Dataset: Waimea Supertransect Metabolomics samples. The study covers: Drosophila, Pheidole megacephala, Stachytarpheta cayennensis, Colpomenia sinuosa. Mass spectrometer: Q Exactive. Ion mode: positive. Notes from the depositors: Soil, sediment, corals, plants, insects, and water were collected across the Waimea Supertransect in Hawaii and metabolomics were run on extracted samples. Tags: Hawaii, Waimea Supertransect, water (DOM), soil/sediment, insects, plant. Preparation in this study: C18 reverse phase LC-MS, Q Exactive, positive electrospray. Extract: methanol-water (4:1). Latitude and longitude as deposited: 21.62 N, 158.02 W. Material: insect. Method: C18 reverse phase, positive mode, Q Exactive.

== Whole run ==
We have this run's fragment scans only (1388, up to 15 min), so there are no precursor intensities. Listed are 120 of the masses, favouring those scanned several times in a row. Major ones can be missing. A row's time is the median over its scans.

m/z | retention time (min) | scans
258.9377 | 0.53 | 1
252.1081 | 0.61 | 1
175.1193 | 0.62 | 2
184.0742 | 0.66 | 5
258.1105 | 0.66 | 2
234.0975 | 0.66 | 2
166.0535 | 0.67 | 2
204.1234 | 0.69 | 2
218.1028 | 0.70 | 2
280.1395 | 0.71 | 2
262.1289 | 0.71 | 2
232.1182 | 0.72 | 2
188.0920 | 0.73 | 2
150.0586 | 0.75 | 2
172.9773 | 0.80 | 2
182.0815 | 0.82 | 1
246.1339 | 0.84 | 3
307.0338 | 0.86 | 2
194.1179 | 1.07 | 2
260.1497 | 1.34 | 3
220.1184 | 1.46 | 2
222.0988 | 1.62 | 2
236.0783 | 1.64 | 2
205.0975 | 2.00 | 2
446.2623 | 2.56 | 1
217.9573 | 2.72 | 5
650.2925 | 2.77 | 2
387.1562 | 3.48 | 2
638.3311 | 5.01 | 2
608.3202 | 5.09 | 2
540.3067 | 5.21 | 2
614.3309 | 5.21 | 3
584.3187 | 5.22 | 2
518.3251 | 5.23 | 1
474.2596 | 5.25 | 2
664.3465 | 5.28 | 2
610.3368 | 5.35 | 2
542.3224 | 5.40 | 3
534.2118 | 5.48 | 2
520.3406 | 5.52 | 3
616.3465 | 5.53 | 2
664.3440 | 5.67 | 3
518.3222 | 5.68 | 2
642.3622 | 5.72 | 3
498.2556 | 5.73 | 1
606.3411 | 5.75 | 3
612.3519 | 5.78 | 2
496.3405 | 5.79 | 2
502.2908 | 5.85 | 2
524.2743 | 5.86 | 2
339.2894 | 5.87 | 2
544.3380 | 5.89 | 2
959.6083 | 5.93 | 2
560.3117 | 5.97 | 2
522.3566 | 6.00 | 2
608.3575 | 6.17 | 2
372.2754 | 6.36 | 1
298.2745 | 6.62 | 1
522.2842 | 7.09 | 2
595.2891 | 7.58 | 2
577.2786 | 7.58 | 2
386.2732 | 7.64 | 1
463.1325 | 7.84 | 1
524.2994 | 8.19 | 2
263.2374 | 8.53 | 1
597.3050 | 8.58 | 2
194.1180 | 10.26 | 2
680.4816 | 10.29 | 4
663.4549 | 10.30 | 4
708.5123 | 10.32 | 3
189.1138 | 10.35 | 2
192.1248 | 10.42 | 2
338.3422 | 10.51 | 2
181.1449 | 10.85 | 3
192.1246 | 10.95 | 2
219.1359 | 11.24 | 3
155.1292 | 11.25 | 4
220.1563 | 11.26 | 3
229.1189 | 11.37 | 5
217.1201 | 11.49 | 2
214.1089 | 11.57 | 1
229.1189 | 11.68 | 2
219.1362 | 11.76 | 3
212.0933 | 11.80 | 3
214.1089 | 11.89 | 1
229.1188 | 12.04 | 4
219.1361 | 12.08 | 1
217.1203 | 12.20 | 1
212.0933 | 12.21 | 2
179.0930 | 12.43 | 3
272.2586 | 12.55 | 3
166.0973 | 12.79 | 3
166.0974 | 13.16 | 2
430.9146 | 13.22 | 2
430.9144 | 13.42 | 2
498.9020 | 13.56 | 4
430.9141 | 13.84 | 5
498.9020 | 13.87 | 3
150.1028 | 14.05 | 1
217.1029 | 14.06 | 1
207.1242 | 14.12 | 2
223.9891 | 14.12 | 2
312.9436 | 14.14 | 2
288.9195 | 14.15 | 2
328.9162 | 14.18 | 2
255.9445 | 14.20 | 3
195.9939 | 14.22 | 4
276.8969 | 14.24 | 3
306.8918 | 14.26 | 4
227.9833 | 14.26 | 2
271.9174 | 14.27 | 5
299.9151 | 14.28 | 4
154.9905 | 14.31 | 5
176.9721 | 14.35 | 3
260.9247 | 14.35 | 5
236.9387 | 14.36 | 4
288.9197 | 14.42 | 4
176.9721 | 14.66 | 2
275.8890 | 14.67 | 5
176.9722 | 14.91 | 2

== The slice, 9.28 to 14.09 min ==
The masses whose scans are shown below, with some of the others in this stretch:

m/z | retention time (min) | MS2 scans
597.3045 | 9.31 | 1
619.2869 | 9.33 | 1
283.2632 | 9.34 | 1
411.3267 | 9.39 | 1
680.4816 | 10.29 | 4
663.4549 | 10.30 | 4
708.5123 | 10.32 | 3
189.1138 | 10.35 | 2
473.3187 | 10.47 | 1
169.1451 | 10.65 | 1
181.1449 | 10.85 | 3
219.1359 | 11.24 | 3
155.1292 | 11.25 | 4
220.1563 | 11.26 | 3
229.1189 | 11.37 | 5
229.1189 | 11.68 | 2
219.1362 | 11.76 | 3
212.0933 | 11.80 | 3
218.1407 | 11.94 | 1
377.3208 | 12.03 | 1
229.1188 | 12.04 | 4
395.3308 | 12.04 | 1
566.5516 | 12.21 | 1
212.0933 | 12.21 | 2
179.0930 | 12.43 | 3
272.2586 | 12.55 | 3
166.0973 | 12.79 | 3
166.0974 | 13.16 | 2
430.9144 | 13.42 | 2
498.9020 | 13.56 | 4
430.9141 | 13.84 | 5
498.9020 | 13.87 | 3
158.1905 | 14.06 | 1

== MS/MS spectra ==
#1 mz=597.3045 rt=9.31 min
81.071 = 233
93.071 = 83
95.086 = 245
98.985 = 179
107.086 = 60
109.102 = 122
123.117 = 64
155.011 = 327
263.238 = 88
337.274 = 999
Tentatively the lipid LPI 18:2 (C27H49O12P, [M+H]+). (p = 0.64).
Peak formulas, by exact mass:
  337.274: C21H37O3+
  263.238: C18H31O+
  155.011: C3H8O5P+
  123.117: C9H15+
  109.102: C8H13+
  107.086: C8H11+
  98.985: H4O4P+
  95.086: C7H11+
  93.071: C7H9+
  81.071: C6H9+

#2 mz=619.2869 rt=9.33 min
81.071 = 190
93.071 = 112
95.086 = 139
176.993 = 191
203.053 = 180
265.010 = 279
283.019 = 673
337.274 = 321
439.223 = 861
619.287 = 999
Elutes with scan 1, and the two masses fit one molecule, C27H49O12P, as [M+H]+ there and [M+Na]+ here. Tentatively the lipid LPI 18:2 (C27H49O12P, [M+Na]+). (p = 0.61).
Peak formulas, by exact mass:
  619.287: C27H49NaO12P+ precursor
  439.223: C21H37NaO6P+ (C6H12O6 lost)
  337.274: C21H37O3+
  283.019: C6H13NaO9P+
  265.010: C6H11NaO8P+
  203.053: C6H12NaO6+
  176.993: C3H7NaO5P+
  95.086: C7H11+
  93.071: C7H9+
  81.071: C6H9+

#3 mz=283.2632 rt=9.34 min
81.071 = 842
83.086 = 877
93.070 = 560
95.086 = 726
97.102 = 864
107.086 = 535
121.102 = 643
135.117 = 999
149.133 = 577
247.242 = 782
Ion formula C18H35O2+; adduct and structure open. (p = 1.00).
Peak formulas, by exact mass:
  149.133: C11H17+
  135.117: C10H15+
  121.102: C9H13+
  107.086: C8H11+
  97.102: C7H13+ (C11H22O2 lost)
  95.086: C7H11+ (C11H24O2 lost)
  93.070: C7H9+
  83.086: C6H11+
  81.071: C6H9+

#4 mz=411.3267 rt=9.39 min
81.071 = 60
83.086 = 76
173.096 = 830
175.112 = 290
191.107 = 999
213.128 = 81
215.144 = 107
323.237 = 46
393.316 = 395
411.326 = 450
Ion formula C28H43O2+; adduct and structure open. (p = 1.00).
Peak formulas, by exact mass:
  411.326: C28H43O2+ precursor
  393.316: C28H41O+ (H2O lost)
  215.144: C15H19O+ (C13H24O lost)
  213.128: C15H17O+ (C13H26O lost)
  191.107: C12H15O2+
  175.112: C12H15O+
  173.096: C12H13O+
  83.086: C6H11+
  81.071: C6H9+

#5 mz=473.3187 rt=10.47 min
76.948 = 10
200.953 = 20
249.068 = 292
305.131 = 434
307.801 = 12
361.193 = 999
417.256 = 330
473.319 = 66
Ion C29H46O3P+, likely [M+H]+ of C29H45O3P; structure open. (p = 0.92). Class: Benzene and substituted derivatives.
Candidates for C29H45O3P [M+H]+, with the chance of each:
  CC(C)(C)c1ccc(OP(C)(=O)Oc2ccc(C(C)(C)C)cc2C(C)(C)C)c(C(C)(C)C)c1, p=0.25
  bis(2,4-ditert-butylphenyl) methyl phosphite, COP(Oc1ccc(C(C)(C)C)cc1C(C)(C)C)Oc1ccc(C(C)(C)C)cc1C(C)(C)C, p=0.14
  Cc1cc(C(C)(C)C)c(OP(O)Oc2ccc(C(C)(C)C)cc2C(C)(C)C)c(C(C)(C)C)c1, p=0.11
  none of these, p=0.50
Peak formulas, by exact mass:
  473.319: C29H46O3P+ precursor
  417.256: C25H38O3P+ (C4H8 lost)
  361.193: C21H30O3P+ (C8H16 lost)
  305.131: C17H22O3P+ (C12H24 lost)
  249.068: C13H14O3P+

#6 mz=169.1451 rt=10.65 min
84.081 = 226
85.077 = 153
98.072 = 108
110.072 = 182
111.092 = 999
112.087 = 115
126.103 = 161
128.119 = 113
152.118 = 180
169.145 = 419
Ion formula C8H17N4+; adduct and structure open. (p = 0.99).
Peak formulas, by exact mass:
  169.145: C8H17N4+ precursor
  152.118: C8H14N3+ (NH3 lost)
  128.119: C6H14N3+ (C2H3N lost)
  126.103: C6H12N3+ (C2H5N lost)
  112.087: C5H10N3+ (C3H7N lost)
  111.092: C6H11N2+ (C2H6N2 lost)
  110.072: C5H8N3+ (C3H9N lost)
  98.072: C4H8N3+ (C4H9N lost)
  85.077: C4H9N2+ (C4H8N2 lost)
  84.081: C5H10N+ (C3H7N3 lost)

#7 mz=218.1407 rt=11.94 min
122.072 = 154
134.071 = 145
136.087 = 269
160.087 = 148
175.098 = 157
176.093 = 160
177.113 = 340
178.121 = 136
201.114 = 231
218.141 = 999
Ion formula C11H16N5+; adduct and structure open. This ion alone may not settle the call. (p = 0.96).
Peak formulas, by exact mass:
  218.141: C11H16N5+ precursor
  201.114: C11H13N4+ (NH3 lost)
  175.098: C9H11N4+ (C2H5N lost)
  160.087: C9H10N3+ (C2H6N2 lost)
  136.087: C7H10N3+ (C4H6N2 lost)
  134.071: C7H8N3+ (C4H8N2 lost)
  122.072: C6H8N3+ (C5H8N2 lost)

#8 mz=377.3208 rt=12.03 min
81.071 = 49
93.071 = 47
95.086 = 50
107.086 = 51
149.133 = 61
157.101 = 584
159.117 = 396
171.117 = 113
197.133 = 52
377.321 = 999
Ion formula C28H41+; adduct and structure open. (p = 0.99).
Candidates for C28H44O2 [M+H-2H2O]+, with the chance of each:
  CC1=C(C=CC2=CCCC3(C)C2CCC3C(C)C=CC(C)C(C)C)CC(O)CC1O, p=0.06
  CC(C)C(C)C=CC(C)C1CCC2C3=C(CCC21C)C1(C)CCC(O)CC1(O)C=C3 (in silico), p=0.05
  none of these, p=0.89
Peak formulas, by exact mass:
  377.321: C28H41+ precursor
  197.133: C15H17+ (C13H24 lost)
  171.117: C13H15+
  159.117: C12H15+
  157.101: C12H13+
  149.133: C11H17+
  107.086: C8H11+
  95.086: C7H11+
  93.071: C7H9+
  81.071: C6H9+

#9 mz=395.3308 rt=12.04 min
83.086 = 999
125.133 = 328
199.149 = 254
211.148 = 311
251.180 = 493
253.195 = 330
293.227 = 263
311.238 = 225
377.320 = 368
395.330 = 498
Ion formula C28H43O+; adduct and structure open. (p = 1.00). Class: Steroids and steroid derivatives.
Candidates for C28H42O [M+H]+, with the chance of each:
  CC(C)C(C)C=CC(C)C1CC=C2C3=C(CCC21C)C1(C)CCC(O)CC1=CC3, p=0.12
  none of these, p=0.88
Peak formulas, by exact mass:
  395.330: C28H43O+ precursor
  311.238: C22H31O+ (C6H12 lost)
  293.227: C22H29+ (C6H14O lost)
  253.195: C19H25+ (C9H18O lost)
  251.180: C19H23+ (C9H20O lost)
  211.148: C16H19+ (C12H24O lost)
  199.149: C15H19+ (C13H24O lost)
  125.133: C9H17+
  83.086: C6H11+

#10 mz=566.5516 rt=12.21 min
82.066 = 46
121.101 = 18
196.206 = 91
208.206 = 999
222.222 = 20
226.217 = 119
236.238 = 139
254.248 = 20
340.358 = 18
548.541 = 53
Tentatively the lipid Cer 36:1;O2 (C36H71NO3, [M+H]+). (p = 0.64).
Peak formulas, by exact mass:
  548.541: C36H70NO2+ (H2O lost)
  236.238: C16H30N+
  226.217: C14H28NO+
  208.206: C14H26N+
  196.206: C13H26N+
  82.066: C5H8N+

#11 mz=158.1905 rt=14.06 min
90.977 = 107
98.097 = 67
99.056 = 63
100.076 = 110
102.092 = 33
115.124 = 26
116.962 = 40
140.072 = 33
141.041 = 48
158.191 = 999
Ion formula probably C10H24N+. This scan alone may not settle the call.

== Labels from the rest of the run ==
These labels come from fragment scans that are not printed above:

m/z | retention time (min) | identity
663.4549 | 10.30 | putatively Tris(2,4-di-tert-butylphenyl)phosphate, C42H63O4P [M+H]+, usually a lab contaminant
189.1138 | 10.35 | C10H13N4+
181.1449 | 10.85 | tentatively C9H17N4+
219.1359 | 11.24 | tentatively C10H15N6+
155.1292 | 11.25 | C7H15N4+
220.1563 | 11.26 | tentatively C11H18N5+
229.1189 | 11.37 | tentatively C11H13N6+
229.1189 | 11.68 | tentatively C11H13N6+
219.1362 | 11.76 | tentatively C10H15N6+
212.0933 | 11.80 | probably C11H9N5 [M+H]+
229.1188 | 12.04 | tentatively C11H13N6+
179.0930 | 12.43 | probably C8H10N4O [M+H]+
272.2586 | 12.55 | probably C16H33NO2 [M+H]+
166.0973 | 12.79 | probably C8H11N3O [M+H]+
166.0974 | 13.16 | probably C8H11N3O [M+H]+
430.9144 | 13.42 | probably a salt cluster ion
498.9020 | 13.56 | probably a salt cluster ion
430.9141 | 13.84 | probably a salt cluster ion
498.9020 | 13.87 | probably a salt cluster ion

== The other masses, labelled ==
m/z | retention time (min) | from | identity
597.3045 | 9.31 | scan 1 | tentatively LPI 18:2, C27H49O12P [M+H]+
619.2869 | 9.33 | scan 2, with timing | probably [M+Na]+ of the molecule that gives 597.3045 (tentatively LPI 18:2)
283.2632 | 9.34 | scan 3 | C18H35O2+
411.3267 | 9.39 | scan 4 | C28H43O2+
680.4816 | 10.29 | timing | probably [M+NH4]+ of the molecule that gives 663.4549 (putatively Tris(2,4-di-tert-butylphenyl)phosphate), usually a lab contaminant
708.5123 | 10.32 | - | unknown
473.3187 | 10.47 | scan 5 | probably C29H45O3P [M+H]+
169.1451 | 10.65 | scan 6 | C8H17N4+
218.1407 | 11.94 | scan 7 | probably C11H16N5+
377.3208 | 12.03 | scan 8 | C28H41+
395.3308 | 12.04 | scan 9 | C28H43O+
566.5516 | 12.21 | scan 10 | tentatively Cer 36:1;O2, C36H71NO3 [M+H]+
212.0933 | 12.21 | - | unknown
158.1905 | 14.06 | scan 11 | tentatively C10H24N+

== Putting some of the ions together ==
- At 9.31 min, 2 masses probably come from one molecule, tentatively LPI 18:2 (C27H49O12P): 597.3045 [M+H]+ and 619.2869 [M+Na]+.
- At 10.30 min, 2 masses probably come from one molecule, putatively Tris(2,4-di-tert-butylphenyl)phosphate (C42H63O4P), usually a lab contaminant: 663.4549 [M+H]+ and 680.4816 [M+NH4]+.